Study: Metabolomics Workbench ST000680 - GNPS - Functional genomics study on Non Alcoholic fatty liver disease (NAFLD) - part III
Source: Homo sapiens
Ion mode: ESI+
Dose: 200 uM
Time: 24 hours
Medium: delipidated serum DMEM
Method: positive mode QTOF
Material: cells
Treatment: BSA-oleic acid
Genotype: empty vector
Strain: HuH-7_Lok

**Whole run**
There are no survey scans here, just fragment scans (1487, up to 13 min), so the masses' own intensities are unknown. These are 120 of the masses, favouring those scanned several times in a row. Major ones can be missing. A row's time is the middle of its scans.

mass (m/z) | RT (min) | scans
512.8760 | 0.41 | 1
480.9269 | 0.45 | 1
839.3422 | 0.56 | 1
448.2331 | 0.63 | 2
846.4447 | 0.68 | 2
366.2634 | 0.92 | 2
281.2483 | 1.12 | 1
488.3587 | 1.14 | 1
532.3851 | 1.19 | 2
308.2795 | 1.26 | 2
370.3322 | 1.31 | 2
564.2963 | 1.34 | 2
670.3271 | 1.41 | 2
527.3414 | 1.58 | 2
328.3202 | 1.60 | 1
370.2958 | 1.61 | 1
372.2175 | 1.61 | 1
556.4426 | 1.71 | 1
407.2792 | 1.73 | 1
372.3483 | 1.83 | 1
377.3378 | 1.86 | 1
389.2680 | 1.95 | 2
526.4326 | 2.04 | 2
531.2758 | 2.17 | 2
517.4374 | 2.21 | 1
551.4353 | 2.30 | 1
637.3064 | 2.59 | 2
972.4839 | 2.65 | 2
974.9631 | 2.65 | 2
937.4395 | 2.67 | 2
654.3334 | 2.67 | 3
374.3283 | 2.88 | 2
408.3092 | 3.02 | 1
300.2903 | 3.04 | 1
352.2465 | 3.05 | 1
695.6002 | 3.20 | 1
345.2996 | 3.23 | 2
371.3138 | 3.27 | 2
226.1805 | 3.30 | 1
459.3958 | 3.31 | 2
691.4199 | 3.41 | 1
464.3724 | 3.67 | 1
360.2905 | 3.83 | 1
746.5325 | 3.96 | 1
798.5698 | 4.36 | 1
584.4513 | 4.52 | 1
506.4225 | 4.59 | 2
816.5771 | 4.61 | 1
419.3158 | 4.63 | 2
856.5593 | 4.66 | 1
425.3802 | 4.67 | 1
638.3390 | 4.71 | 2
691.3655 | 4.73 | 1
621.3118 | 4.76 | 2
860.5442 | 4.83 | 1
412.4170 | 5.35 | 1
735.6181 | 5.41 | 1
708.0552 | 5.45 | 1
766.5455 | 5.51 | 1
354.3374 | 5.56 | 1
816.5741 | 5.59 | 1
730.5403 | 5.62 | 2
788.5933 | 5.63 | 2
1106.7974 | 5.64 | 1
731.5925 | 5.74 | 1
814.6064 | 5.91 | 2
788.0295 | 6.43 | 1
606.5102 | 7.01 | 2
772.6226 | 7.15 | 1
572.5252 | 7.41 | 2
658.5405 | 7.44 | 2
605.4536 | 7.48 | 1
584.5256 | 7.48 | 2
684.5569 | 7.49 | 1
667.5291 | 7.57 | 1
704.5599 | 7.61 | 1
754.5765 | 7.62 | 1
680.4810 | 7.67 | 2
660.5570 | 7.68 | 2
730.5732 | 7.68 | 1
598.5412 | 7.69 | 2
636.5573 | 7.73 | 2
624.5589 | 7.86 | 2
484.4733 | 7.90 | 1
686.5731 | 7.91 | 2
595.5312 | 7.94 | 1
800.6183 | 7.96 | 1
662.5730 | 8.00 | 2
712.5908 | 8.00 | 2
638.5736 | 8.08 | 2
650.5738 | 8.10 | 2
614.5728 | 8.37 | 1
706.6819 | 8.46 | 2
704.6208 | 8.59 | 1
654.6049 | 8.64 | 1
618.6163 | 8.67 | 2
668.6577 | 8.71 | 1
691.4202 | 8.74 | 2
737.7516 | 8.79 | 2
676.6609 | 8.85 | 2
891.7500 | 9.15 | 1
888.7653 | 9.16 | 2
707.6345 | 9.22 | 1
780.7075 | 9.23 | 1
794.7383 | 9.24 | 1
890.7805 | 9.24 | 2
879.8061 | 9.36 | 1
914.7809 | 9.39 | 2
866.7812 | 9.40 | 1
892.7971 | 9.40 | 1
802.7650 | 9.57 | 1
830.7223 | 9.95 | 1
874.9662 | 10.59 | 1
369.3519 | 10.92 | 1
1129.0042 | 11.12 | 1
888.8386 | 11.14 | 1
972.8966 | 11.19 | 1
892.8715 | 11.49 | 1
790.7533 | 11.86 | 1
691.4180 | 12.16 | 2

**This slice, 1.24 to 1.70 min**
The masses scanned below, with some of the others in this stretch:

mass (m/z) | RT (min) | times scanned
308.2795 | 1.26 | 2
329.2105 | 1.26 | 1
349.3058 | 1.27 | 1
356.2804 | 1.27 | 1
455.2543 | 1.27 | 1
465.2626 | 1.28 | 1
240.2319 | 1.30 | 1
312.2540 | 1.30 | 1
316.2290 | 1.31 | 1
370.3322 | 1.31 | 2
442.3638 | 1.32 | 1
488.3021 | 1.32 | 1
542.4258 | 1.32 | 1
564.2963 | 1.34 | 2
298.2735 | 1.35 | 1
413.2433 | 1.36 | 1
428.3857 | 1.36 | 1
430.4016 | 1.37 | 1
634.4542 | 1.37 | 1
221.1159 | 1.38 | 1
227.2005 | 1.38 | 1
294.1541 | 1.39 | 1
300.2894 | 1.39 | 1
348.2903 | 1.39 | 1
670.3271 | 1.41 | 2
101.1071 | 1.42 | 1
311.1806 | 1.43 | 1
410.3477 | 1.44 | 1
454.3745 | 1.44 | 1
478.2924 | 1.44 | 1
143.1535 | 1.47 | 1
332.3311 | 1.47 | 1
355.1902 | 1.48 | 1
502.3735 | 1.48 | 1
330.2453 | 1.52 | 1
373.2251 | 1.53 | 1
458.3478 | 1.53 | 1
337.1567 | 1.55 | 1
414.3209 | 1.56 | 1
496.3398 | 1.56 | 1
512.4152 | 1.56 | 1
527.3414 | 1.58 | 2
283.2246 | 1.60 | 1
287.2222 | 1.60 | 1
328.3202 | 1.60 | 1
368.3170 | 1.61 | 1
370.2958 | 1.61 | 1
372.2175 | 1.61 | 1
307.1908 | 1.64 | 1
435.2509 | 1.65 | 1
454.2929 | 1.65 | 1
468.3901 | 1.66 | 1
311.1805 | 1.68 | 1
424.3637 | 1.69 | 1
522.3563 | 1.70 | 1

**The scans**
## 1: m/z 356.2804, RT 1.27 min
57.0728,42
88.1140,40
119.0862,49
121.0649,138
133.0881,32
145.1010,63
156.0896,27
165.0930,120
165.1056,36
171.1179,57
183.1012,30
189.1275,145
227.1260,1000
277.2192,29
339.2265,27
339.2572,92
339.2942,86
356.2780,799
The ion is C20H38NO4+. A better scan would help confirm this.

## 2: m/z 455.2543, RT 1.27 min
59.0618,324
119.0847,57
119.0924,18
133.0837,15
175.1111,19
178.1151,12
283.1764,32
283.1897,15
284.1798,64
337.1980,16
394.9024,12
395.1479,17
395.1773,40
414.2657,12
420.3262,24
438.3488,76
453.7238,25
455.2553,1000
Tentative composition C26H35N2O5+. Another ion of the same compound would help confirm this.

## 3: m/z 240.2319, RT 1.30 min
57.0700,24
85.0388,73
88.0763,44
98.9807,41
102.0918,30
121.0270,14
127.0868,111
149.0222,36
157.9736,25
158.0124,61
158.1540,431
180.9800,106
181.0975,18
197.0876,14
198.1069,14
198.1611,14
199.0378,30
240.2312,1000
C15H30NO+; most likely C15H29NO as [M+H]+. No structure assigned. Estimated probability 0.96.
Ranked candidates for C15H29NO [M+H]+: N-cyclohexylnonanamide, CCCCCCCCC(=O)NC1CCCCC1 (in silico): 0.20; other: 0.80
Annotated peaks: 240.2312 C15H30NO+ (precursor); 158.1540 C9H20NO+ loss of C6H10; 102.0918 C5H12NO+ loss of C10H18; 88.0763 C4H10NO+ loss of C11H20; 57.0700 C4H9+ loss of C11H21NO

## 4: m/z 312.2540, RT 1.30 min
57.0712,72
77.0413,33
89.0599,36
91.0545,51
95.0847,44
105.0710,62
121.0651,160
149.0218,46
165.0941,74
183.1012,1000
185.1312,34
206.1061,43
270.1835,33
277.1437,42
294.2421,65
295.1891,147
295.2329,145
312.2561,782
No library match. Candidate ion formulas, none certain: C18H34NO3+, score 0.86. The first would be C18H33NO3 as [M+H]+. Assuming C18H34NO3+: fragment formulas: 294.2421 C18H32NO2+, 183.1012 C10H15O3+, 121.0651 C8H9O+, 95.0847 C7H11+, 91.0545 C7H7+.

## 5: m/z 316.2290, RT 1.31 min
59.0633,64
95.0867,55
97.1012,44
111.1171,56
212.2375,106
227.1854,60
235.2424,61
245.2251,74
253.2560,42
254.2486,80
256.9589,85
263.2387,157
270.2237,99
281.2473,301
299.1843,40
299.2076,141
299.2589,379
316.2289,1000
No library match. No formula scored well. Neutral losses: CH2O2 to 270.2237. Small ions: 111.1171 C8H15+, 97.1012 C7H13+.

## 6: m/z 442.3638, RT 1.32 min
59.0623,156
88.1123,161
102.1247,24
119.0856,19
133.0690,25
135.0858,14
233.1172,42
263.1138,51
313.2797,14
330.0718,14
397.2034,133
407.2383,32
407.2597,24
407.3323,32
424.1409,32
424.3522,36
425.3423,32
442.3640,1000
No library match. No formula scored well. Neutral losses: H2O to 424.3522. Small ions: 119.0856 C9H11+, 88.1123 C5H14N+.

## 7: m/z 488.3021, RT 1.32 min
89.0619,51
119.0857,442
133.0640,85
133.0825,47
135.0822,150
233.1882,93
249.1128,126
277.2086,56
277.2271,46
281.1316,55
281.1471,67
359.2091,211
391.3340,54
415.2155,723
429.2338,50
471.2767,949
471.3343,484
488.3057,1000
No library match. No formula scored well. Neutral losses: NH3 to 471.2767. Small ions: 119.0857 C9H11+.

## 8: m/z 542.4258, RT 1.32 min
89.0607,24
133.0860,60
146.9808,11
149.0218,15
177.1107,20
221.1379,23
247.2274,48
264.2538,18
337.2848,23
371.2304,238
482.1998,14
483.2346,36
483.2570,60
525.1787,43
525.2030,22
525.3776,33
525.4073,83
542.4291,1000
The ion is C27H60NO9+. A better scan would help confirm this.

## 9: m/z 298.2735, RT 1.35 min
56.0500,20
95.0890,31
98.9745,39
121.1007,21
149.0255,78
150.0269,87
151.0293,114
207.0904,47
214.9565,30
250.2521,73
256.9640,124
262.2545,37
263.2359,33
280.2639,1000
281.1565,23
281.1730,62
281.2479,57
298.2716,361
C18H36NO2+; most likely C18H35NO2 as [M+H]+. No structure assigned. Estimated probability 0.94.
Annotated peaks: 298.2716 C18H36NO2+ (precursor); 281.2479 C18H33O2+ loss of NH3; 280.2639 C18H34NO+ loss of H2O; 250.2521 C17H32N+ loss of CH4O2

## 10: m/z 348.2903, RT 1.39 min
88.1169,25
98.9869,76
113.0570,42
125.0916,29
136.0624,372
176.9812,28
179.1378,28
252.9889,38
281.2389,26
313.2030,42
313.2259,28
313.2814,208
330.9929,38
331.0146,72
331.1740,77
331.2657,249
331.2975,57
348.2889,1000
Tentative composition C22H38NO2+.

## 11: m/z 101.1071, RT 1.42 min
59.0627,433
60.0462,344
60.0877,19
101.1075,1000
C5H13N2+; most likely C5H12N2 as [M+H]+. No structure assigned.

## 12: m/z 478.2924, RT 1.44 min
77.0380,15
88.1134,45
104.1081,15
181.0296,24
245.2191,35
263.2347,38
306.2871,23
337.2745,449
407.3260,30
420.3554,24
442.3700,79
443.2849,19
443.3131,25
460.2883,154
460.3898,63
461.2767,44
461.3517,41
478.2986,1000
Fragments are those of a lysophosphatidylethanolamine. Mass fits LPE 18:2, C23H44NO7P, as [M+H]+.
Annotated peaks: 337.2745 C21H37O3+ loss of C2H8NO4P

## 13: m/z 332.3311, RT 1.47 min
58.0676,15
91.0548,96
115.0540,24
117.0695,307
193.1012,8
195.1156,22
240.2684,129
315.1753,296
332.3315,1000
Benzyl-dimethyl-tetradecylammonium, CCCCCCCCCCCCCC[N+](C)(C)Cc1ccccc1 or a close isomer (C23H42N, [M]+). Estimated probability 0.91.
Annotated peaks: 332.3315 C23H42N+ (precursor); 240.2684 C16H34N+ loss of C7H8; 117.0695 C9H9+; 91.0548 C7H7+

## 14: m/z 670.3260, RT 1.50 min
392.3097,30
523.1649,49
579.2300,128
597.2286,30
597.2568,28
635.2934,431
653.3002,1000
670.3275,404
Formula only (level 4): ion C35H41FN9O4+; adduct uncertain.
Annotated peaks: 670.3275 C35H41FN9O4+ (precursor); 653.3002 C35H38FN8O4+ loss of NH3

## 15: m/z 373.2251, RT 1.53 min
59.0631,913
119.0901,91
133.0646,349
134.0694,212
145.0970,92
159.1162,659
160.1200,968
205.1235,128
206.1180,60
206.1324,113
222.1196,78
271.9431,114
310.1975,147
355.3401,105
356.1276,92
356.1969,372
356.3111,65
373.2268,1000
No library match. No formula scored well. Neutral losses: NH3 to 356.1969. Small ions: 159.1162 C12H15+, 145.0970 C6H13N2O2+.

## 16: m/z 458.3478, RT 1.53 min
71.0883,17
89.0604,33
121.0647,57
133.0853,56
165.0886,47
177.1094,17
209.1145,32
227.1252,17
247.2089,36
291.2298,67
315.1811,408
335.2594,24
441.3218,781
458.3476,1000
C25H48NO6+; most likely C25H44O6 as [M+NH4]+. No structure assigned. Estimated probability 0.99. Likely class: Benzene and substituted derivatives.
Ranked candidates for C25H44O6 [M+NH4]+: CCCCCCC(C)(C)c1ccc(OCCOCCOCCOCCOCCO)cc1: 0.50; CCCCCCCCCc1ccc(OCCOCCOCCOCCOCCO)cc1: 0.06; CCC(C)CCC(CC)c1ccc(OCCOCCOCCOCCOCCO)cc1: 0.04; CCCCCC(C)(CC)c1ccc(OCCOCCOCCOCCOCCO)cc1: 0.04; other: 0.36
Annotated peaks: 458.3476 C25H48NO6+ (precursor); 441.3218 C25H45O6+ loss of NH3; 315.1811 C16H27O6+ loss of C9H21N; 121.0647 C8H9O+

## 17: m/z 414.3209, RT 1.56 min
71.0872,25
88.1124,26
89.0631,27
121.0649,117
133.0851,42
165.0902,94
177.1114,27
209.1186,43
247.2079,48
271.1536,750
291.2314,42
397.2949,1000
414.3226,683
The ion is C23H44NO5+. Estimated probability 1.00.
Annotated peaks: 414.3226 C23H44NO5+ (precursor); 397.2949 C23H41O5+ loss of NH3; 271.1536 C14H23O5+ loss of C9H21N; 165.0902 C10H13O2+; 121.0649 C8H9O+

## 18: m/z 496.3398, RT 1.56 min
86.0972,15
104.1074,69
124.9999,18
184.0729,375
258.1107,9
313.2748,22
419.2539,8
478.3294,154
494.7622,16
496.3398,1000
lysophosphatidylcholine; LPC 16:0; C24H50NO7P; [M+H]+.
Annotated peaks: 496.3398 C24H51NO7P+ (precursor); 478.3294 C24H49NO6P+ loss of H2O; 313.2748 C19H37O3+ loss of C5H14NO4P; 184.0729 C5H15NO4P+; 124.9999 C2H6O4P+; 104.1074 C5H14NO+

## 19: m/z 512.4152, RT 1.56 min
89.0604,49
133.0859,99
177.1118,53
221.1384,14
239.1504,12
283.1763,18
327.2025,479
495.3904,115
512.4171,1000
C26H58NO8+; most likely C26H54O8 as [M+NH4]+. No structure assigned. Estimated probability 0.97. Likely class: Organooxygen compounds.
Ranked candidates for C26H54O8 [M+NH4]+: Dodecylheptaglycol, CCCCCCCCCCCCOCCOCCOCCOCCOCCOCCOCCO: 0.18; CCCCCCCCCCC(C)OCCOCCOCCOCCOCCOCCOCCO (in silico): 0.07; CCCCCCCC(CCCC)OCCOCCOCCOCCOCCOCCOCCO: 0.06; other: 0.69
Annotated peaks: 512.4171 C26H58NO8+ (precursor); 495.3904 C26H55O8+ loss of NH3; 327.2025 C14H31O8+ loss of C12H27N; 177.1118 C8H17O4+; 133.0859 C6H13O3+; 89.0604 C4H9O2+

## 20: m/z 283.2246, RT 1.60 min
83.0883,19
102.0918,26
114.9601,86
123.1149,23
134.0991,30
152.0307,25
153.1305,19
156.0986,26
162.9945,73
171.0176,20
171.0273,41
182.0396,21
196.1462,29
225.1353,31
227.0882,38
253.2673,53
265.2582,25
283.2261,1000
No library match. No formula scored well.

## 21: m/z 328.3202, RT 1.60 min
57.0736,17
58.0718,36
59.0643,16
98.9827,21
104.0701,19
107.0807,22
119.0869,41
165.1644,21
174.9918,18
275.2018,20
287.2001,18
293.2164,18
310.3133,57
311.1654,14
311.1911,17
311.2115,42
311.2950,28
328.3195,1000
Tentative composition C20H42NO2+.

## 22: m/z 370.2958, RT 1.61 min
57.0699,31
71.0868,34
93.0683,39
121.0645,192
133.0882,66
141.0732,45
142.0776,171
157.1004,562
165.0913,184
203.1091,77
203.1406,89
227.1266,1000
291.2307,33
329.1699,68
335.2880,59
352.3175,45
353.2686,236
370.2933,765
C21H40NO4+; most likely C21H36O4 as [M+NH4]+. No structure assigned. Estimated probability 0.98.
Ranked candidates for C21H36O4 [M+NH4]+: CCCCCCC(C)(C)c1ccc(OCCOCCOCCO)cc1: 0.38; other: 0.62
Annotated peaks: 370.2933 C21H40NO4+ (precursor); 353.2686 C21H37O4+ loss of NH3; 227.1266 C12H19O4+ loss of C9H21N; 165.0913 C10H13O2+; 157.1004 C12H13+; 142.0776 C11H10+•; 121.0645 C8H9O+

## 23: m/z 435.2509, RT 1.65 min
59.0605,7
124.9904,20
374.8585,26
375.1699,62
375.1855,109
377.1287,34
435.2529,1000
Tentative composition C23H40KO5+. Another ion of the same compound would help confirm this.

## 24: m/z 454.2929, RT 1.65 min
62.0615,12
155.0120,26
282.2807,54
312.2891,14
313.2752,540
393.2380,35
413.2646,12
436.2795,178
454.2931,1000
[M+H]+ of LPE 16:0, C21H44NO7P (rule-based lipid annotation). Branching and the place of the chain on the backbone are not determined.
Annotated peaks: 454.2931 C21H45NO7P+ (precursor); 436.2795 C21H43NO6P+ loss of H2O; 393.2380 C19H38O6P+ loss of C2H7NO; 313.2752 C19H37O3+ loss of C2H8NO4P; 282.2807 C18H36NO+ loss of C3H9O6P

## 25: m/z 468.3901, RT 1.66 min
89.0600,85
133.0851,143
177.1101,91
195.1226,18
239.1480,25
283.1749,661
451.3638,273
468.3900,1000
C24H54NO7+; most likely C24H50O7 as [M+NH4]+. No structure assigned. Estimated probability 0.98.
Ranked candidates for C24H50O7 [M+NH4]+: Hexaethylene glycol monododecyl ether, CCCCCCCCCCCCOCCOCCOCCOCCOCCOCCO: 0.45; CCCCCCCCCCC(C)OCCOCCOCCOCCOCCOCCO (in silico): 0.04; CCCCCCCC(CCCC)OCCOCCOCCOCCOCCOCCO: 0.03; other: 0.48
Annotated peaks: 468.3900 C24H54NO7+ (precursor); 451.3638 C24H51O7+ loss of NH3; 283.1749 C12H27O7+ loss of C12H27N

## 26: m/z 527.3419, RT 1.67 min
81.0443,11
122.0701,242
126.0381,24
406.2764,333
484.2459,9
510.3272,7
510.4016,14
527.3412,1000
C30H47N4O2S+; most likely C30H47N4O2S as [M]+. No structure assigned. Estimated probability 0.94. Likely class: Diazines.
Ranked candidates for C30H47N4O2S [M]+: CCCCCC=CCC=CCCCCCCCC(=O)OCCc1sc[n+](Cc2cnc(C)nc2N)c1C (in silico): 0.13; CCCCCC=CCC=CCCCCCCCC(=O)Nc1nc(C)ncc1C[n+]1csc(CCO)c1C (in silico): 0.06; other: 0.81
Annotated peaks: 527.3412 C30H47N4O2S+ (precursor); 126.0381 C6H8NS+

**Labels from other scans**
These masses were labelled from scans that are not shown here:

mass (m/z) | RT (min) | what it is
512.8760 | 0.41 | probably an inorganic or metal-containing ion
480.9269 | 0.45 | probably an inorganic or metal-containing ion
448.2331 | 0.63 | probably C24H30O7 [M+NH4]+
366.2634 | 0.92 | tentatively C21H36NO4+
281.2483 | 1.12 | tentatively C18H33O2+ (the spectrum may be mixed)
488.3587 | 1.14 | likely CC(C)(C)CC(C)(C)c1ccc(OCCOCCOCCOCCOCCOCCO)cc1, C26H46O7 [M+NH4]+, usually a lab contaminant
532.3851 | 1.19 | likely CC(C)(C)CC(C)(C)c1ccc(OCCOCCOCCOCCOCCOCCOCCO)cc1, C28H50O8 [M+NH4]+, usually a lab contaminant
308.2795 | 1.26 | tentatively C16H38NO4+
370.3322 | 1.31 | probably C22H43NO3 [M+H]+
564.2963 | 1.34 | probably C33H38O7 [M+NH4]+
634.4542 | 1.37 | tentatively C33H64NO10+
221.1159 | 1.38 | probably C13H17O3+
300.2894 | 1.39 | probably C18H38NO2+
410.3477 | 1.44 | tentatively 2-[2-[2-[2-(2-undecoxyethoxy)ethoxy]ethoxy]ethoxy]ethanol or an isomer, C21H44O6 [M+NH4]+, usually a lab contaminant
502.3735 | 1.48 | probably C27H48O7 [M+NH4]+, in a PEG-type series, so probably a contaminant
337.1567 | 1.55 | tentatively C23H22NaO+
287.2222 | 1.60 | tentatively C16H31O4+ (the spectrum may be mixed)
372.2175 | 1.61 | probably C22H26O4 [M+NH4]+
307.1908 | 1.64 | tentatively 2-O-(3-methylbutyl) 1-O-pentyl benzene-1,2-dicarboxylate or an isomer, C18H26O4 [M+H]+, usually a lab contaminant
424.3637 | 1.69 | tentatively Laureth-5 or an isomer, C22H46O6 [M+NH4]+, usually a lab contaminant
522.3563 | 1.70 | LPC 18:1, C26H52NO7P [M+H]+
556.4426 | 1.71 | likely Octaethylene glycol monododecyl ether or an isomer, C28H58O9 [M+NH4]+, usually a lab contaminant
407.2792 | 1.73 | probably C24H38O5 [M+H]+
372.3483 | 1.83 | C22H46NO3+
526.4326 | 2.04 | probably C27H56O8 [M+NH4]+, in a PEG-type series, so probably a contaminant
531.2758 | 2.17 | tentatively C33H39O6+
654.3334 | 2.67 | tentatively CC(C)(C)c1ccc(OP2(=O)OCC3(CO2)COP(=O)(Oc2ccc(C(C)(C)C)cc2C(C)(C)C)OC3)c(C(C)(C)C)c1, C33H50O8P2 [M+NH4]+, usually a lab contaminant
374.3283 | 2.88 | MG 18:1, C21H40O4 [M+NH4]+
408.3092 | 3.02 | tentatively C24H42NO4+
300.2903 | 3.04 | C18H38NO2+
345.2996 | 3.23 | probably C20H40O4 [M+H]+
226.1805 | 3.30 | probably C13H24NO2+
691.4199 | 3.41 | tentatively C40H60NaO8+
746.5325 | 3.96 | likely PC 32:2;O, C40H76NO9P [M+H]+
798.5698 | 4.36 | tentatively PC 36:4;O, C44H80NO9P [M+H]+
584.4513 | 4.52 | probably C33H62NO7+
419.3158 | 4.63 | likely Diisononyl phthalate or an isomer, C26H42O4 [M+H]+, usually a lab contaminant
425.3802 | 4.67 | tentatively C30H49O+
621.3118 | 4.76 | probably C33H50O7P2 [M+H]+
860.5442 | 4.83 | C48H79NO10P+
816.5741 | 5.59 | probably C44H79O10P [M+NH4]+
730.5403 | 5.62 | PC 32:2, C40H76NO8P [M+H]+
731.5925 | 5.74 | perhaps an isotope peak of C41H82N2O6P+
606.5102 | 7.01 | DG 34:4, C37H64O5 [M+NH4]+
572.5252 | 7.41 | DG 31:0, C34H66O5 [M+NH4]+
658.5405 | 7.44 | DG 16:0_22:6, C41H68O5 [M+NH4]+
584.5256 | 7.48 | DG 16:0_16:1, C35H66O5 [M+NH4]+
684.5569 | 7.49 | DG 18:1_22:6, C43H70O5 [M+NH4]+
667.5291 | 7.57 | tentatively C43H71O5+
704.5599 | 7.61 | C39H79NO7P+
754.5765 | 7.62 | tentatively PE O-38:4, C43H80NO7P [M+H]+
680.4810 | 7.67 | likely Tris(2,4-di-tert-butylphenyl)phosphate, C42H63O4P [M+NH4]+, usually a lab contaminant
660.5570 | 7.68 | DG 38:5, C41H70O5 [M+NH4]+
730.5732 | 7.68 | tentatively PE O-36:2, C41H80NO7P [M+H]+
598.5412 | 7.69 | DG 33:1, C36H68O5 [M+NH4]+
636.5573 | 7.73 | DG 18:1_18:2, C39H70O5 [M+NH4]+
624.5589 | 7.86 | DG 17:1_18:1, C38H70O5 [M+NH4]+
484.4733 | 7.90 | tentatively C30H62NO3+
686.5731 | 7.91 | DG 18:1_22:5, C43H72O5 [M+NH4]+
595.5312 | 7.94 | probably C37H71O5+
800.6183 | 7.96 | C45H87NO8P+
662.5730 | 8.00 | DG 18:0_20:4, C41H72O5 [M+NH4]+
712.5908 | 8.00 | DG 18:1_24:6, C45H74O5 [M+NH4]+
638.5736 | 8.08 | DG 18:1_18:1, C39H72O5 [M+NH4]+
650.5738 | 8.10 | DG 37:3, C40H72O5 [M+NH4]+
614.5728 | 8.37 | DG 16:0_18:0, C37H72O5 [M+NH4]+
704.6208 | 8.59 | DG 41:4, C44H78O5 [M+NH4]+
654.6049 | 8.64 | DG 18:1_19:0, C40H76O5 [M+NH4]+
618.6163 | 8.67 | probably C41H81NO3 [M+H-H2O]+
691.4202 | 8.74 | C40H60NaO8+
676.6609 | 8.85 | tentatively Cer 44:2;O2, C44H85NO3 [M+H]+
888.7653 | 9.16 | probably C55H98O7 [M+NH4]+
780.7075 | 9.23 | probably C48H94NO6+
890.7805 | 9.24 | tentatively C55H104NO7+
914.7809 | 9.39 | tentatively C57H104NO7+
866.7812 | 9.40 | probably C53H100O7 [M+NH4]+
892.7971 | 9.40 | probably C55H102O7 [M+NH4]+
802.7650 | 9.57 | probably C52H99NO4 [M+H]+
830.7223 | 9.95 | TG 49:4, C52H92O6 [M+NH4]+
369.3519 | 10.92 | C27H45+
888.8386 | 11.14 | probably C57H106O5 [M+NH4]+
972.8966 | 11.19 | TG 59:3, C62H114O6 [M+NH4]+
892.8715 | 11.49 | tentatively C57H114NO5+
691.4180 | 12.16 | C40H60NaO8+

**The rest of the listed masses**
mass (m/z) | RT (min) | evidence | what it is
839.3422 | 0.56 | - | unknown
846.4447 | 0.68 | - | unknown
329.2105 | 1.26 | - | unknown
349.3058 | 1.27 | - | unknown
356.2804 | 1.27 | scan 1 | probably C20H38NO4+, in a PEG-type series, so probably a contaminant
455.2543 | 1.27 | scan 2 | tentatively C26H35N2O5+
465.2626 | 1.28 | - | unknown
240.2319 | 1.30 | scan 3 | probably C15H29NO [M+H]+
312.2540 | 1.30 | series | likely an ethoxylated polymer, in a series 44.026 Da apart in neutral mass
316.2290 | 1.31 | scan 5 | unknown
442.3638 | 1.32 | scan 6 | unknown
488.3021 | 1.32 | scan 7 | unknown
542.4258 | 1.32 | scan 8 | probably C27H60NO9+
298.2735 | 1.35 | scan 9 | probably C18H35NO2 [M+H]+
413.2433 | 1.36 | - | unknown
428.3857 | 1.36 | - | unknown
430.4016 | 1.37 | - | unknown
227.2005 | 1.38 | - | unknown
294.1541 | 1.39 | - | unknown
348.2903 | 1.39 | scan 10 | tentatively C22H38NO2+
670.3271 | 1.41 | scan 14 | C35H41FN9O4+
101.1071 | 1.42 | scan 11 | probably C5H12N2 [M+H]+
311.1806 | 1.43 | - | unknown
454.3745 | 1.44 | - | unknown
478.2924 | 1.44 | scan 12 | LPE 18:2, C23H44NO7P [M+H]+
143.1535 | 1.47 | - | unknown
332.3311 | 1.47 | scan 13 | Benzyl-dimethyl-tetradecylammonium or an isomer, C23H42N [M]+, usually a lab contaminant
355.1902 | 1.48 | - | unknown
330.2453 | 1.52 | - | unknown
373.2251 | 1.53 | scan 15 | unknown
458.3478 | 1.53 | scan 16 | probably C25H44O6 [M+NH4]+, in a PEG-type series, so probably a contaminant
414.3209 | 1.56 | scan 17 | C23H44NO5+, in a PEG-type series, so probably a contaminant
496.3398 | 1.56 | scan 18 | LPC 16:0, C24H50NO7P [M+H]+
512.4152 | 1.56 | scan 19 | probably C26H54O8 [M+NH4]+, in a PEG-type series, so probably a contaminant
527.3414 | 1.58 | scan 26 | probably C30H47N4O2S [M]+
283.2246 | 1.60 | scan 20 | unknown
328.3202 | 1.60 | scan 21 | tentatively C20H42NO2+
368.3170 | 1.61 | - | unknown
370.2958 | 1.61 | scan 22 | probably C21H36O4 [M+NH4]+, in a PEG-type series, so probably a contaminant
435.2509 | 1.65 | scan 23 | tentatively C23H40KO5+
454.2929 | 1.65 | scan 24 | LPE 16:0, C21H44NO7P [M+H]+
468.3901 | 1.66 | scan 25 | probably C24H50O7 [M+NH4]+, in a PEG-type series, so probably a contaminant
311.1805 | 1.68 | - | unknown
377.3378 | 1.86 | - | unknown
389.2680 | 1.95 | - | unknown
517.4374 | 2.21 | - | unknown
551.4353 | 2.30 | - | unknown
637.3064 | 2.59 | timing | probably [M+H]+ of the molecule that gives 654.3334 (C33H50O8P2), usually a lab contaminant
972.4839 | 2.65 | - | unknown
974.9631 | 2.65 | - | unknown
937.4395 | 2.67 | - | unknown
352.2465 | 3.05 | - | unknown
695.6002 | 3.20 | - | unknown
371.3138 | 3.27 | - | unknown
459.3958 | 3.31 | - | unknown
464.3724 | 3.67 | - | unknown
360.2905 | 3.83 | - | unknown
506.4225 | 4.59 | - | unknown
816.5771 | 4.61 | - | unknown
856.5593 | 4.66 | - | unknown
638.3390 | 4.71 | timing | probably [M+NH4]+ of the molecule that gives 621.3118 (C33H50O7P2)
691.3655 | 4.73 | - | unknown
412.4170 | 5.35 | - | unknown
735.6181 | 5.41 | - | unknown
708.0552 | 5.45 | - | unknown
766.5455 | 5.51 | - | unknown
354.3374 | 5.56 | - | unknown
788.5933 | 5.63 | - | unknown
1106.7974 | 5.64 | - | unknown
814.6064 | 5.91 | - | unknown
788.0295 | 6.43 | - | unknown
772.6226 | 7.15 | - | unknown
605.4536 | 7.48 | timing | probably [M+K]+ of the molecule that gives 584.5256 (DG 16:0_16:1)
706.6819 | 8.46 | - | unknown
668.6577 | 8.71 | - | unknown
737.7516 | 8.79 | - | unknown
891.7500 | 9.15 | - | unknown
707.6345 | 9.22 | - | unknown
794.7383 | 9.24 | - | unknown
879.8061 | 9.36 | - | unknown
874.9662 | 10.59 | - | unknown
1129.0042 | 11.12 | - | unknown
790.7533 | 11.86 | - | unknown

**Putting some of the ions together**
- At 2.67 min, 2 masses probably come from one molecule, tentatively CC(C)(C)c1ccc(OP2(=O)OCC3(CO2)COP(=O)(Oc2ccc(C(C)(C)C)cc2C(C)(C)C)OC3)c(C(C)(C)C)c1 (C33H50O8P2), usually a lab contaminant: 654.3334 [M+NH4]+ and 637.3064 [M+H]+.
- At 4.76 min, 2 masses probably come from one molecule, C33H50O7P2: 621.3118 [M+H]+ and 638.3390 [M+NH4]+.
- At 7.48 min, 2 masses probably come from one molecule, DG 16:0_16:1 (C35H66O5): 584.5256 [M+NH4]+ and 605.4536 [M+K]+.